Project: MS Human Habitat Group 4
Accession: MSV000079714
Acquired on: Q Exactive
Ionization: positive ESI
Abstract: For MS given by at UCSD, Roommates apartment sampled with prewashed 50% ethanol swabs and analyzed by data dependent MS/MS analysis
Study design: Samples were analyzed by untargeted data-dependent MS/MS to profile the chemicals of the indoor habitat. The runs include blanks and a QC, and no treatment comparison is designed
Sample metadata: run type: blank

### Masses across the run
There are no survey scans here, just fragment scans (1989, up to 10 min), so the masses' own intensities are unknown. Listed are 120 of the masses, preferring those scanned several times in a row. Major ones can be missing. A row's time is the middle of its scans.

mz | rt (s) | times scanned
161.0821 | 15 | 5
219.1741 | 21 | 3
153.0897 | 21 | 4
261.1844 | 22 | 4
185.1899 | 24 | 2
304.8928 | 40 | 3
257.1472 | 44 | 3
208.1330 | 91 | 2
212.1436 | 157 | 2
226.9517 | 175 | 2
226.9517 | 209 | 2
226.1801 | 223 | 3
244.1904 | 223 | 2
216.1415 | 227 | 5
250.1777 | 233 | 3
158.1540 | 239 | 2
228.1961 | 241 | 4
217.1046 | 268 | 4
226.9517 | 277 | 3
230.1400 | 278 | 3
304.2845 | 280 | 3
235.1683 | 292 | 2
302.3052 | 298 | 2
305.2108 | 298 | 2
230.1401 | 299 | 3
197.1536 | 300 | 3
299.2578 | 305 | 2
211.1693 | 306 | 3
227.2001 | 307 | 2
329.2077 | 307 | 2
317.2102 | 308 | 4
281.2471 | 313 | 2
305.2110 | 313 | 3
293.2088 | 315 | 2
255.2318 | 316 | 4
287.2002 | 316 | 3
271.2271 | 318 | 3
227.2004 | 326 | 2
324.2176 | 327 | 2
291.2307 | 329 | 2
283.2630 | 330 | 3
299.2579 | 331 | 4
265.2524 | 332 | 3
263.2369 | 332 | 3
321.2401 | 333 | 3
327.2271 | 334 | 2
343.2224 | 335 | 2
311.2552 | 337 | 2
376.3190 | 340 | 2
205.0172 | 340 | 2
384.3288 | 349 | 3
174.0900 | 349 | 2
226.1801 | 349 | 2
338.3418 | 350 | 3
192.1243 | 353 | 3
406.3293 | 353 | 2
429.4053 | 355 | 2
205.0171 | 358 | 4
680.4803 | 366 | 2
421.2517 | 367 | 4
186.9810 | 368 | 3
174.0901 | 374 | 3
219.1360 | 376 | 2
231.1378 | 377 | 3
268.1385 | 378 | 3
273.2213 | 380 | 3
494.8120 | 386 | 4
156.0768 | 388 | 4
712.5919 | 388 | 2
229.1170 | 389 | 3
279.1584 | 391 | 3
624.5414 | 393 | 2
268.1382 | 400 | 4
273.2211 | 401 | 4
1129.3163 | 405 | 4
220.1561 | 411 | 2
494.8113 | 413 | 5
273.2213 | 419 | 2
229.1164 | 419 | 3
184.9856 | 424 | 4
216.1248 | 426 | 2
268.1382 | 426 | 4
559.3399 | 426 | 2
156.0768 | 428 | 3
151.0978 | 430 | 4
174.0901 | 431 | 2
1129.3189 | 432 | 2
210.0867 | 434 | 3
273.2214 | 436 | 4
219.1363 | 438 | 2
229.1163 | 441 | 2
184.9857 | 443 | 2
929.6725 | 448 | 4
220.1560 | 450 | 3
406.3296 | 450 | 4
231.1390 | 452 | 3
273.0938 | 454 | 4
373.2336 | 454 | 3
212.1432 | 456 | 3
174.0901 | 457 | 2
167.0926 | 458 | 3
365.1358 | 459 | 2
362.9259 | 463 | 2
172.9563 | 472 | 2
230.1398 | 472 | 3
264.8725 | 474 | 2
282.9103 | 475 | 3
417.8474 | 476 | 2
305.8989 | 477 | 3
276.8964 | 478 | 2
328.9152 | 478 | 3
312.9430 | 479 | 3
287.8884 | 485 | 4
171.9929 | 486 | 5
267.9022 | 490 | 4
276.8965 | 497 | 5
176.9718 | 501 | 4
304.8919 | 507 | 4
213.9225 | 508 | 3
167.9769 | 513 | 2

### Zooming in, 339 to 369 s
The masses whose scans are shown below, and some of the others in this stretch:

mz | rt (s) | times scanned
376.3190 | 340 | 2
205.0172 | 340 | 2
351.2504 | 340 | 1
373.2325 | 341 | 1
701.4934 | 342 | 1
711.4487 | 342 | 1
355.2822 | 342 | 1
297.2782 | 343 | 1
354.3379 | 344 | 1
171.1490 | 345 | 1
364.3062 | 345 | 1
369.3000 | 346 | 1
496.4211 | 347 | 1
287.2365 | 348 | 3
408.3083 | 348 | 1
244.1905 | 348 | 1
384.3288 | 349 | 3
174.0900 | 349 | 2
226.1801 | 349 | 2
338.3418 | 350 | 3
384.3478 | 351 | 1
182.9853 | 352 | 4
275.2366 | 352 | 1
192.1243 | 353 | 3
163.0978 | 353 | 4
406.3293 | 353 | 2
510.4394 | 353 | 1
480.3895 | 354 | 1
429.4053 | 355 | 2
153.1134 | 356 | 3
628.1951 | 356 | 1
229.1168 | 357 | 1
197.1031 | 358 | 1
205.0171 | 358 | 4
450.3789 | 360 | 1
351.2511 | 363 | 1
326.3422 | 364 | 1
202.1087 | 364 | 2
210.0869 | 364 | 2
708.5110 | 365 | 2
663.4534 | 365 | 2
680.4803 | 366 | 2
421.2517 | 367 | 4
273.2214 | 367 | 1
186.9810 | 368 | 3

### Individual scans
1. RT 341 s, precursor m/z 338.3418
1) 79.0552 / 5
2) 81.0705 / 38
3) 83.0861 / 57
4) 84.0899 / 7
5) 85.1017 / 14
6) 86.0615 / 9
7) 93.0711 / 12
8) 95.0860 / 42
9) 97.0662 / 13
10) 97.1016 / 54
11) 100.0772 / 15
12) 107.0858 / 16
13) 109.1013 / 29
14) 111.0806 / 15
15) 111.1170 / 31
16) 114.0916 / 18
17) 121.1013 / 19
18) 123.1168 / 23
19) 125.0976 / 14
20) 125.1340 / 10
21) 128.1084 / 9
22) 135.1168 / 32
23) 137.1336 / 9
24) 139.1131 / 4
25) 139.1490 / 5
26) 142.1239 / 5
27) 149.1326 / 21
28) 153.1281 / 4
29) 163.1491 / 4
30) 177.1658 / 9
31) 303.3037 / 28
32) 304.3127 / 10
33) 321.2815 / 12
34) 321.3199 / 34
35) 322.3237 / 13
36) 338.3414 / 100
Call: Ion C22H44NO+, likely [M+H]+ of C22H43NO; structure open.
Peaks:
79.0552 = C6H7+
81.0705 = C6H9+
83.0861 = C6H11+
85.1017 = C6H13+
93.0711 = C7H9+
95.0860 = C7H11+
97.1016 = C7H13+
107.0858 = C8H11+
109.1013 = C8H13+
111.0806 = C7H11O+
111.1170 = C8H15+
114.0916 = C6H12NO+
121.1013 = C9H13+
123.1168 = C9H15+
128.1084 = C7H14NO+
135.1168 = C10H15+
137.1336 = C10H17+
139.1131 = C9H15O+
139.1490 = C10H19+
142.1239 = C8H16NO+
149.1326 = C11H17+
153.1281 = C10H17O+
163.1491 = C12H19+
338.3414 = precursor

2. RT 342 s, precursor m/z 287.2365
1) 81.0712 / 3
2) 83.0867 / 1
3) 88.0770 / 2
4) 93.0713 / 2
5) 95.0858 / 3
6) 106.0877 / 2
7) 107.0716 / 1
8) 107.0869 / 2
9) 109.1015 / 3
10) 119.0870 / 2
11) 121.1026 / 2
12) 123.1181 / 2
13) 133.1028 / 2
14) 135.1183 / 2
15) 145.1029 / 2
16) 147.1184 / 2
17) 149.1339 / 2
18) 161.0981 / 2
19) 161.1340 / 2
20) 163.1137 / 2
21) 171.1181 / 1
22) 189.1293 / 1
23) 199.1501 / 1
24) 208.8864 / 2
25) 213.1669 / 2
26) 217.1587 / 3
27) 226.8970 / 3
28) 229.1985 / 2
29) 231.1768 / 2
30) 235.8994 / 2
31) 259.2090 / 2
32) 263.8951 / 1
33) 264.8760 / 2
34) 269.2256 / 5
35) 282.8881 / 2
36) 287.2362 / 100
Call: The ion is C20H31O+.

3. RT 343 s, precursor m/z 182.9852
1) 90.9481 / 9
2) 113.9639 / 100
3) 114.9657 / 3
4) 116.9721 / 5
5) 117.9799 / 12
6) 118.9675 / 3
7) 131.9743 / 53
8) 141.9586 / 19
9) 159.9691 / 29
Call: Reads as inorganic or metal-containing ion.

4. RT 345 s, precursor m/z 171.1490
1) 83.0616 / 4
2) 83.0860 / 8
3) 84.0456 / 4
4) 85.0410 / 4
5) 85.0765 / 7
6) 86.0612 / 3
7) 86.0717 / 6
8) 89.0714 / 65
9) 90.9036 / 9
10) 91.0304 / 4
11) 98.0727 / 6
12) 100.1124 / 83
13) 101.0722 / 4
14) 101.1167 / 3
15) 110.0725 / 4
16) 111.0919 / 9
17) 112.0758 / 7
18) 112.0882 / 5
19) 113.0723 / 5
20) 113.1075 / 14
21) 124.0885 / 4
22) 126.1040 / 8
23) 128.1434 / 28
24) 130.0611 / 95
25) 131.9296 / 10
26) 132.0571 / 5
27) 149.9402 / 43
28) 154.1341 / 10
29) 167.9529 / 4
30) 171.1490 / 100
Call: Best ion formula, uncertain: C9H19N2O+.
Peaks:
83.0860 = C6H11+ (loss of C3H8N2O)
84.0456 = C4H6NO+ (loss of C5H13N)
85.0765 = C4H9N2+ (loss of C5H10O)
89.0714 = C3H9N2O+ (loss of C6H10)
100.1124 = C6H14N+ (loss of C3H5NO)
111.0919 = C6H11N2+ (loss of C3H8O)
112.0758 = C6H10NO+ (loss of C3H9N)
113.1075 = C6H13N2+ (loss of C3H6O)
128.1434 = C8H18N+ (loss of HNCO)
171.1490 = precursor

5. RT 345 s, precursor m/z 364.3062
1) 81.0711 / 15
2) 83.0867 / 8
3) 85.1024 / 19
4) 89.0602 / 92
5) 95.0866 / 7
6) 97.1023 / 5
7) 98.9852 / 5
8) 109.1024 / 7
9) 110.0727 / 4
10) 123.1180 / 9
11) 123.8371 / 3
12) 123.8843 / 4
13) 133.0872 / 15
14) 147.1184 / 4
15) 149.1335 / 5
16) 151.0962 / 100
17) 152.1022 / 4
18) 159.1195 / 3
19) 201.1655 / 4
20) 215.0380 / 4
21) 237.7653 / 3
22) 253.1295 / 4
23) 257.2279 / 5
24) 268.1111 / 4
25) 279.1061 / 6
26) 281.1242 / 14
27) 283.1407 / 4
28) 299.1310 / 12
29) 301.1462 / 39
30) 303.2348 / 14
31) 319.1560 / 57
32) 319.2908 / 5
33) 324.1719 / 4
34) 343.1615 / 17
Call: Best ion formula, uncertain: C19H42NO5+.
Peaks:
81.0711 = C6H9+
83.0867 = C6H11+
85.1024 = C6H13+
95.0866 = C7H11+
97.1023 = C7H13+
109.1024 = C8H13+
123.1180 = C9H15+
149.1335 = C11H17+
151.0962 = C6H15O4+
Possible structures for C19H38O5 [M+NH4]+ (probability):
2-[2-(2-hydroxyethoxy)ethoxy]ethyl tridecanoate, CCCCCCCCCCCCC(=O)OCCOCCOCCO: 0.21
something else: 0.79

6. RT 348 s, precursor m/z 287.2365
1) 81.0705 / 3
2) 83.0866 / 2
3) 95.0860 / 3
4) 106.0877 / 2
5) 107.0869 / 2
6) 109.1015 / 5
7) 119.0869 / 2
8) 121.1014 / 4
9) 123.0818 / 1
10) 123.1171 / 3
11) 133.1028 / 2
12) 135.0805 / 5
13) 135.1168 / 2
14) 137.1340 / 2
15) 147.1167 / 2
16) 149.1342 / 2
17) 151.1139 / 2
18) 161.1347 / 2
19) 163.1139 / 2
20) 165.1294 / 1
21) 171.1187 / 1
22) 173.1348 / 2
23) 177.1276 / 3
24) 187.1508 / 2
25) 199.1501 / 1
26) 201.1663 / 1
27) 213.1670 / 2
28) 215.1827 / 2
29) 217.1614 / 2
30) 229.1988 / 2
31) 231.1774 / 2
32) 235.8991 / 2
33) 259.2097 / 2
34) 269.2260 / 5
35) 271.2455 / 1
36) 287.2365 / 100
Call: The ion is C20H31O+.

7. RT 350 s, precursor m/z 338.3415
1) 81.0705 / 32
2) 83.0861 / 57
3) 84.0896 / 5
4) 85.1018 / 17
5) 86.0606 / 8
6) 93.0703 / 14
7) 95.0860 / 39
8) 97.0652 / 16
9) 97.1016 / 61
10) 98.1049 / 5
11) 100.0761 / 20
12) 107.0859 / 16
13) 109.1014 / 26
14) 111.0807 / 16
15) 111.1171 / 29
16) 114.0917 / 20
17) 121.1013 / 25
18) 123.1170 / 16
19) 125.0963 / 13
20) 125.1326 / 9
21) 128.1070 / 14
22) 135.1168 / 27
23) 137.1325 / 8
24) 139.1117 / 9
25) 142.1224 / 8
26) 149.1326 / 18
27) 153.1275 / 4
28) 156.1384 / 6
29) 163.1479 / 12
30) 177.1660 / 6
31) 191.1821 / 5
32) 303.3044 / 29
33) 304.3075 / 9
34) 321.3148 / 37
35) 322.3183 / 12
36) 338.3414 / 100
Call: The ion is C22H44NO+. Likely class: Fatty Acyls.
Peaks:
81.0705 = C6H9+
83.0861 = C6H11+
85.1018 = C6H13+
86.0606 = C4H8NO+
93.0703 = C7H9+
95.0860 = C7H11+
97.0652 = C6H9O+
97.1016 = C7H13+
100.0761 = C5H10NO+
107.0859 = C8H11+
109.1014 = C8H13+
111.0807 = C7H11O+
111.1171 = C8H15+
114.0917 = C6H12NO+
121.1013 = C9H13+
123.1170 = C9H15+
125.0963 = C8H13O+
125.1326 = C9H17+
128.1070 = C7H14NO+
135.1168 = C10H15+
137.1325 = C10H17+
139.1117 = C9H15O+
142.1224 = C8H16NO+
149.1326 = C11H17+
153.1275 = C10H17O+
156.1384 = C9H18NO+
163.1479 = C12H19+
303.3044 = C22H39+ (loss of H2O + NH3)
338.3414 = precursor

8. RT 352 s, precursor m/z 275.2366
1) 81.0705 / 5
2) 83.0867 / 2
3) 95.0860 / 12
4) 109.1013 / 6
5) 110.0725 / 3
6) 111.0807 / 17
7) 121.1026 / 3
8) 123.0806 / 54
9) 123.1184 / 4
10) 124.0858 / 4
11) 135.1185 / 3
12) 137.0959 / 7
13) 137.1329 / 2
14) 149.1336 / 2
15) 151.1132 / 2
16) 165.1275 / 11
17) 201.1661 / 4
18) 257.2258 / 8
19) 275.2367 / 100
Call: Ion C19H31O+, likely [M+H]+ of C19H30O; structure open.
Peaks:
81.0705 = C6H9+
83.0867 = C6H11+
95.0860 = C7H11+
109.1013 = C8H13+
111.0807 = C7H11O+
123.0806 = C8H11O+
137.0959 = C9H13O+
165.1275 = C11H17O+
275.2367 = precursor
Possible structures for C19H30O [M+H]+ (probability):
C=C1C(=O)CCC2C1(C)CCC1C(C)(C)CCCC12C: 0.08
CC12CCC3C(CCC4CCCCC43C)C1CC=C2O: 0.06
CC12CCCC1C1CCC3CCC=C(O)C3(C)C1CC2: 0.05
CCC1=C2CCC3C(C)(C)CCCC3(C)C2CCC1=O: 0.03
something else: 0.78

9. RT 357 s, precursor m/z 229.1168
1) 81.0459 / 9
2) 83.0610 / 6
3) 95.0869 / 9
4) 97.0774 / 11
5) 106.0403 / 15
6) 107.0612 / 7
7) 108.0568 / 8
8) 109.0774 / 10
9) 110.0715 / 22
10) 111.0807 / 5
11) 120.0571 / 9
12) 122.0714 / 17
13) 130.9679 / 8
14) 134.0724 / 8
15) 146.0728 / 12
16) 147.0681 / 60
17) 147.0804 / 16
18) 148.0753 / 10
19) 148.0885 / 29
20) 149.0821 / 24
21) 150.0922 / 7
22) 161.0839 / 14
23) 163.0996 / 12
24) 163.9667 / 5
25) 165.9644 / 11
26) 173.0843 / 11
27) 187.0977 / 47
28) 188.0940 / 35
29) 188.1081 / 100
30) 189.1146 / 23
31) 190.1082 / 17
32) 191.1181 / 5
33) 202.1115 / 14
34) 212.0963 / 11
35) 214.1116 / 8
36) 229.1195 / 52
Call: By mass alone: 122.0714 C6H8N3+, 110.0715 C5H8N3+, 106.0403 C5H4N3+.

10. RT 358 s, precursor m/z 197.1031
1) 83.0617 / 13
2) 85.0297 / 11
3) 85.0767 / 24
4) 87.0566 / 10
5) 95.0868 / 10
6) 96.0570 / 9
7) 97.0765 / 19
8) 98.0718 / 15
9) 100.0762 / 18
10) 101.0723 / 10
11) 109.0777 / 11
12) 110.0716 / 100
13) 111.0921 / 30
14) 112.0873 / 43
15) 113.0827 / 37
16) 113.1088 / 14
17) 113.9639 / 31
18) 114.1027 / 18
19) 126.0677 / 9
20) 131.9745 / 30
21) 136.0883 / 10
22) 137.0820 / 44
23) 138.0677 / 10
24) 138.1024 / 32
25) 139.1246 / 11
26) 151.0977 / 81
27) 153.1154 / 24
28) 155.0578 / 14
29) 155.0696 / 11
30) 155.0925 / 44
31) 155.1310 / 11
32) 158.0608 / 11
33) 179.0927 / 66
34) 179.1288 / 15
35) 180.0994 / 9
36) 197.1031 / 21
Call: Ion C8H13N4O2+, likely [M+H]+ of C8H12N4O2; structure open.
Peaks:
85.0767 = C4H9N2+
97.0765 = C5H9N2+
98.0718 = C4H8N3+ (loss of C4H5NO2)
100.0762 = C5H10NO+ (loss of C3H3N3O)
110.0716 = C5H8N3+ (loss of C3H5NO2)
111.0921 = C6H11N2+ (loss of C2H2N2O2)
112.0873 = C5H10N3+ (loss of C3H3NO2)
113.0827 = C4H9N4+ (loss of C4H4O2)
114.1027 = C5H12N3+ (loss of C3HNO2)
136.0883 = C7H10N3+ (loss of CH3NO2)
137.0820 = C6H9N4+ (loss of C2H4O2)
138.1024 = C7H12N3+ (loss of CHNO2)
151.0977 = C7H11N4+ (loss of CH2O2)
155.0578 = C5H7N4O2+ (loss of C3H6)
155.0696 = C6H9N3O2+•
155.0925 = C6H11N4O+ (loss of C2H2O)
179.0927 = C8H11N4O+ (loss of H2O)
197.1031 = precursor
Possible structures for C8H12N4O2 [M+H]+ (probability):
2-acetamido-3-(1H-imidazol-5-yl)propanamide, CC(=O)NC(Cc1cnc[nH]1)C(N)=O: 0.09
N-acetyl-2-amino-3-(1H-imidazol-5-yl)propanamide, CC(=O)NC(=O)C(N)Cc1cnc[nH]1: 0.06
CC(=N)NC(Cc1cnc[nH]1)C(=O)O (in silico): 0.03
something else: 0.82

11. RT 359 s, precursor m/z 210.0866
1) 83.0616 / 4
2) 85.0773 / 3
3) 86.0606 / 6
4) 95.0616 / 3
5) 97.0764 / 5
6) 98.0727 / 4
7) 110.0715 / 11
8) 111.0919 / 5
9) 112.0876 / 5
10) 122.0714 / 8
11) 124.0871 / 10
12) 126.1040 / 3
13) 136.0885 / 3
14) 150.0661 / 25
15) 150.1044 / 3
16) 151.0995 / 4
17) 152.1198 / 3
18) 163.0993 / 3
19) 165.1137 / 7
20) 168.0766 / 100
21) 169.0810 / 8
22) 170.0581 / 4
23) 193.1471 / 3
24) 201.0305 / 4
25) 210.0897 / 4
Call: Best ion formula, uncertain: C9H12N3O3+.
Peaks:
86.0606 = C4H8NO+
97.0764 = C5H9N2+
110.0715 = C5H8N3+
111.0919 = C6H11N2+ (loss of C3HNO3)
112.0876 = C5H10N3+ (loss of C4H2O3)
122.0714 = C6H8N3+ (loss of C3H4O3)
124.0871 = C6H10N3+ (loss of C3H2O3)
150.0661 = C7H8N3O+ (loss of C2H4O2)
168.0766 = C7H10N3O2+ (loss of C2H2O)
210.0897 = precursor

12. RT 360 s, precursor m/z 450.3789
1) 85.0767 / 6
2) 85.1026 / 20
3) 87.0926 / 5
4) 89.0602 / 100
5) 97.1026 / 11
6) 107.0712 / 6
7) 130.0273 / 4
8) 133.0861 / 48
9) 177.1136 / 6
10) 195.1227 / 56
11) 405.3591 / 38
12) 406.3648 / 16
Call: Ion C24H52NO6+, likely [M+NH4]+ of C24H48O6; structure open.
Peaks:
107.0712 = C4H11O3+
195.1227 = C8H19O5+
405.3591 = C23H49O5+ (loss of CH3NO)

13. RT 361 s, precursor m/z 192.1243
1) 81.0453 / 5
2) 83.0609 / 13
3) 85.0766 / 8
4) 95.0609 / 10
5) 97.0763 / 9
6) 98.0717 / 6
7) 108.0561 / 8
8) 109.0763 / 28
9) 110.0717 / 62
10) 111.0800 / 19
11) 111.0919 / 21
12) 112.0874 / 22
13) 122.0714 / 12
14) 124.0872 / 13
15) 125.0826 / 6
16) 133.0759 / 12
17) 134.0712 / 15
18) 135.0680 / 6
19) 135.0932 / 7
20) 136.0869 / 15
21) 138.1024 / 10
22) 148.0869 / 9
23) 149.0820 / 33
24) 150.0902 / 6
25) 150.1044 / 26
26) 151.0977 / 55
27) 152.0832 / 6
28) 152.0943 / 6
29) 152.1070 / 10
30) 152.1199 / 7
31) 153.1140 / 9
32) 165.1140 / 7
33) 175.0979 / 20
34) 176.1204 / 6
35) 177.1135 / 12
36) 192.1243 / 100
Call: The ion is C9H14N5+.
Peaks:
81.0453 = C4H5N2+
83.0609 = C4H7N2+
85.0766 = C4H9N2+
95.0609 = C5H7N2+ (loss of C4H7N3)
97.0763 = C5H9N2+ (loss of C4H5N3)
98.0717 = C4H8N3+ (loss of C5H6N2)
108.0561 = C5H6N3+ (loss of C4H8N2)
109.0763 = C6H9N2+ (loss of C3H5N3)
110.0717 = C5H8N3+ (loss of C4H6N2)
111.0919 = C6H11N2+ (loss of C3H3N3)
112.0874 = C5H10N3+ (loss of C4H4N2)
122.0714 = C6H8N3+ (loss of C3H6N2)
124.0872 = C6H10N3+ (loss of C3H4N2)
125.0826 = C5H9N4+ (loss of C4H5N)
133.0759 = C8H9N2+ (loss of CH5N3)
134.0712 = C7H8N3+ (loss of C2H6N2)
136.0869 = C7H10N3+ (loss of C2H4N2)
138.1024 = C7H12N3+ (loss of C2H2N2)
148.0869 = C8H10N3+ (loss of CH4N2)
149.0820 = C7H9N4+ (loss of C2H5N)
150.0902 = C7H10N4+•
151.0977 = C7H11N4+ (loss of C2H3N)
152.0943 = C6H10N5+ (loss of C3H4)
152.1070 = C7H12N4+•
153.1140 = C7H13N4+ (loss of C2HN)
165.1140 = C8H13N4+ (loss of HCN)
175.0979 = C9H11N4+ (loss of NH3)
192.1243 = precursor

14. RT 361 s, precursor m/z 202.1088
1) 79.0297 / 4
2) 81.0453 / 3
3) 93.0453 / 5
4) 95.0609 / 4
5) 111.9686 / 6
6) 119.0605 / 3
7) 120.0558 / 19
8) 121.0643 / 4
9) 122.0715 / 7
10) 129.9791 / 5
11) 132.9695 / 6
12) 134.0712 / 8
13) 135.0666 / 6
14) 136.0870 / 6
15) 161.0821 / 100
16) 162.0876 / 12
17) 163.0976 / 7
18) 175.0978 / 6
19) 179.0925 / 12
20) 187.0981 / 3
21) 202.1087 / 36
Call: The ion is C10H12N5+.
Peaks:
93.0453 = C5H5N2+
95.0609 = C5H7N2+
120.0558 = C6H6N3+ (loss of C4H6N2)
122.0715 = C6H8N3+ (loss of C4H4N2)
134.0712 = C7H8N3+ (loss of C3H4N2)
135.0666 = C6H7N4+ (loss of C4H5N)
136.0870 = C7H10N3+ (loss of C3H2N2)
161.0821 = C8H9N4+ (loss of C2H3N)
163.0976 = C8H11N4+ (loss of C2HN)
175.0978 = C9H11N4+ (loss of HCN)
202.1087 = precursor

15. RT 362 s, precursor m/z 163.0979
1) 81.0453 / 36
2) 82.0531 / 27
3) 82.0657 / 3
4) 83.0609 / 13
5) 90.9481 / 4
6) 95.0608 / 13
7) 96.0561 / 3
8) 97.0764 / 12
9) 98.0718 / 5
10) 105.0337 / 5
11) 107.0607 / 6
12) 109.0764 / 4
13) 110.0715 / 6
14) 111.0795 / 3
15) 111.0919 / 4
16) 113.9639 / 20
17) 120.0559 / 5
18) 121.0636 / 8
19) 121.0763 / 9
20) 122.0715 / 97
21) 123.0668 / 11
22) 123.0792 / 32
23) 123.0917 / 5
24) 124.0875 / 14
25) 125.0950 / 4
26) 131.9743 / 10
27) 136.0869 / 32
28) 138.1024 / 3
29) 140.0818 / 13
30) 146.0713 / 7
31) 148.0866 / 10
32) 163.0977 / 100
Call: The ion is C8H11N4+.
Peaks:
81.0453 = C4H5N2+ (loss of C4H6N2)
83.0609 = C4H7N2+ (loss of C4H4N2)
95.0608 = C5H7N2+ (loss of C3H4N2)
97.0764 = C5H9N2+ (loss of C3H2N2)
98.0718 = C4H8N3+ (loss of C4H3N)
107.0607 = C6H7N2+ (loss of C2H4N2)
109.0764 = C6H9N2+ (loss of C2H2N2)
110.0715 = C5H8N3+ (loss of C3H3N)
120.0559 = C6H6N3+ (loss of C2H5N)
121.0763 = C7H9N2+ (loss of CH2N2)
122.0715 = C6H8N3+ (loss of C2H3N)
123.0668 = C5H7N4+ (loss of C3H4)
123.0792 = C6H9N3+•
123.0917 = C7H11N2+ (loss of CN2)
124.0875 = C6H10N3+ (loss of C2HN)
136.0869 = C7H10N3+ (loss of HCN)
146.0713 = C8H8N3+ (loss of NH3)
163.0977 = precursor

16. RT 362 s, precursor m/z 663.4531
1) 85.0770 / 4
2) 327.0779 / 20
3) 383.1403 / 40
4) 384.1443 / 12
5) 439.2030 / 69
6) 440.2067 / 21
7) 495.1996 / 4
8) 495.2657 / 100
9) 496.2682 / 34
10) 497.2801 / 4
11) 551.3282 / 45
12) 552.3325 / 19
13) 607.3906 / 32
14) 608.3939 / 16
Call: Level 2: Tris(2,4-di-tert-butylphenyl)phosphate | C42H63O4P | [M+H]+ | c1(OP(=O)(Oc2ccc(C(C)(C)C)cc2C(C)(C)C)Oc2ccc(C(C)(C)C)cc2C(C)(C)C)ccc(C(C)(C)C)cc1C(C)(C)C.
Peaks:
327.0779 = C18H16O4P+
439.2030 = C26H32O4P+
495.2657 = C30H40O4P+
551.3282 = C34H48O4P+

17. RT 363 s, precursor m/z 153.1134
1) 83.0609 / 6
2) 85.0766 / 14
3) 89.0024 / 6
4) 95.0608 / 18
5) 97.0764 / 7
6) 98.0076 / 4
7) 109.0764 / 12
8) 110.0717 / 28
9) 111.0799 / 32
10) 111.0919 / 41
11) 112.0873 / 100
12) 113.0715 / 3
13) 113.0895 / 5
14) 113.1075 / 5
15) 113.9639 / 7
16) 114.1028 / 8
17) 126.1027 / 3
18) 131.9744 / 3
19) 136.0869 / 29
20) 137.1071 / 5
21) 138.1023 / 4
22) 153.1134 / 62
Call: The ion is C7H13N4+.
Peaks:
83.0609 = C4H7N2+ (loss of C3H6N2)
85.0766 = C4H9N2+ (loss of C3H4N2)
95.0608 = C5H7N2+ (loss of C2H6N2)
97.0764 = C5H9N2+ (loss of C2H4N2)
109.0764 = C6H9N2+ (loss of CH4N2)
110.0717 = C5H8N3+ (loss of C2H5N)
111.0919 = C6H11N2+ (loss of CH2N2)
112.0873 = C5H10N3+ (loss of C2H3N)
113.1075 = C6H13N2+ (loss of CN2)
114.1028 = C5H12N3+ (loss of C2HN)
136.0869 = C7H10N3+ (loss of NH3)
153.1134 = precursor

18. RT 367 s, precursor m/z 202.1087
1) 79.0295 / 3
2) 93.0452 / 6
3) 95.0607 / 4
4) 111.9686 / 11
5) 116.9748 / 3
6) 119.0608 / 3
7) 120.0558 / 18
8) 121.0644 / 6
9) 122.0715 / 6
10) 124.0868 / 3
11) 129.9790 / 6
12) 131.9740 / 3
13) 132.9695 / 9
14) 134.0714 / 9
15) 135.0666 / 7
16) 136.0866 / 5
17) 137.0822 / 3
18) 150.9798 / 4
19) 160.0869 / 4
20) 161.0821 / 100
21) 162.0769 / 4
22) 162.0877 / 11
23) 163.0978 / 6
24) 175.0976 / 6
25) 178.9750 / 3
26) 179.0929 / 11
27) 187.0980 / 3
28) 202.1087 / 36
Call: The ion is C10H12N5+.
Peaks:
93.0452 = C5H5N2+
95.0607 = C5H7N2+
120.0558 = C6H6N3+ (loss of C4H6N2)
122.0715 = C6H8N3+ (loss of C4H4N2)
134.0714 = C7H8N3+ (loss of C3H4N2)
135.0666 = C6H7N4+ (loss of C4H5N)
136.0866 = C7H10N3+ (loss of C3H2N2)
160.0869 = C9H10N3+ (loss of CH2N2)
161.0821 = C8H9N4+ (loss of C2H3N)
163.0978 = C8H11N4+ (loss of C2HN)
175.0976 = C9H11N4+ (loss of HCN)
202.1087 = precursor

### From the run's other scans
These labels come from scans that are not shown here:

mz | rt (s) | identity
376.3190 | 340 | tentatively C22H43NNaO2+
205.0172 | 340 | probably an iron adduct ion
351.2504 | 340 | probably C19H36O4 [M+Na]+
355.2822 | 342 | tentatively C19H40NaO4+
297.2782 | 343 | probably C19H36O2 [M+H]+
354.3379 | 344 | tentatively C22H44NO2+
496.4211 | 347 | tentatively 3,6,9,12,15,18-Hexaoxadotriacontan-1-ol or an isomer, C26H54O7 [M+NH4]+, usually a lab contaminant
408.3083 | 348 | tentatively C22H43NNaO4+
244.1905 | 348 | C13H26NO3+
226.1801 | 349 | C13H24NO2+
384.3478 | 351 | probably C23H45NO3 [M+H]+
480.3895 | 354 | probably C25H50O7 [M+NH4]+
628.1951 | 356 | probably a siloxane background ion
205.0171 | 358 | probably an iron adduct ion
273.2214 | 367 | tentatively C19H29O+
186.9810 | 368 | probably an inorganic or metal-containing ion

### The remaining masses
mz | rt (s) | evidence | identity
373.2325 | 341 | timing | probably [M+2Na-H]+ of the molecule that gives 351.2504 (C19H36O4)
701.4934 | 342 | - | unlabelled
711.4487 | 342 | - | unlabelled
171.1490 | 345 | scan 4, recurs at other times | tentatively C9H19N2O+ (perhaps background, or a peak's tail)
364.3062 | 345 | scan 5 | tentatively C19H42NO5+
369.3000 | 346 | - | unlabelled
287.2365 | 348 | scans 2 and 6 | probably C20H31O+
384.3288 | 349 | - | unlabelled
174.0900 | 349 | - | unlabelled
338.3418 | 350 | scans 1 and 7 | probably C22H43NO [M+H]+
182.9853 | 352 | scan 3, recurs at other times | probably an inorganic or metal-containing ion (perhaps background, or a peak's tail)
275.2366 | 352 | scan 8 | probably C19H30O [M+H]+
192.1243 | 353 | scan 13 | C9H14N5+
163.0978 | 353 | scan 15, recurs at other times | C8H11N4+ (perhaps background, or a peak's tail)
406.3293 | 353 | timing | probably [M+Na]+ of the molecule that gives 384.3478 (C23H45NO3)
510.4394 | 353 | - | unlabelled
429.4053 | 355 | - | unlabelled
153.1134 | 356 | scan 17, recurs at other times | C7H13N4+ (perhaps background, or a peak's tail)
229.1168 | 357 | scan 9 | unlabelled
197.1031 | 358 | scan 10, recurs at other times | probably C8H12N4O2 [M+H]+ (perhaps background, or a peak's tail)
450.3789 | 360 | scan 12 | probably C24H48O6 [M+NH4]+
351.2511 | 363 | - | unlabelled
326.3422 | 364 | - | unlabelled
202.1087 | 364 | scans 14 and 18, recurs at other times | C10H12N5+ (perhaps background, or a peak's tail)
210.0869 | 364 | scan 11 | tentatively C9H12N3O3+
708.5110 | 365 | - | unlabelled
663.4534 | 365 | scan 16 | putatively Tris(2,4-di-tert-butylphenyl)phosphate, C42H63O4P [M+H]+, usually a lab contaminant
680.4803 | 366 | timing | probably [M+NH4]+ of the molecule that gives 663.4534 (putatively Tris(2,4-di-tert-butylphenyl)phosphate), usually a lab contaminant
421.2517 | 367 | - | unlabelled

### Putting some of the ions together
- At 340 s, 2 masses probably come from one molecule, C19H36O4: 351.2504 [M+Na]+ and 373.2325 [M+2Na-H]+.
- At 351 s, 2 masses probably come from one molecule, C23H45NO3: 384.3478 [M+H]+ and 406.3293 [M+Na]+.
- At 365 s, 2 masses probably come from one molecule, putatively Tris(2,4-di-tert-butylphenyl)phosphate (C42H63O4P), usually a lab contaminant: 663.4534 [M+H]+ and 680.4803 [M+NH4]+.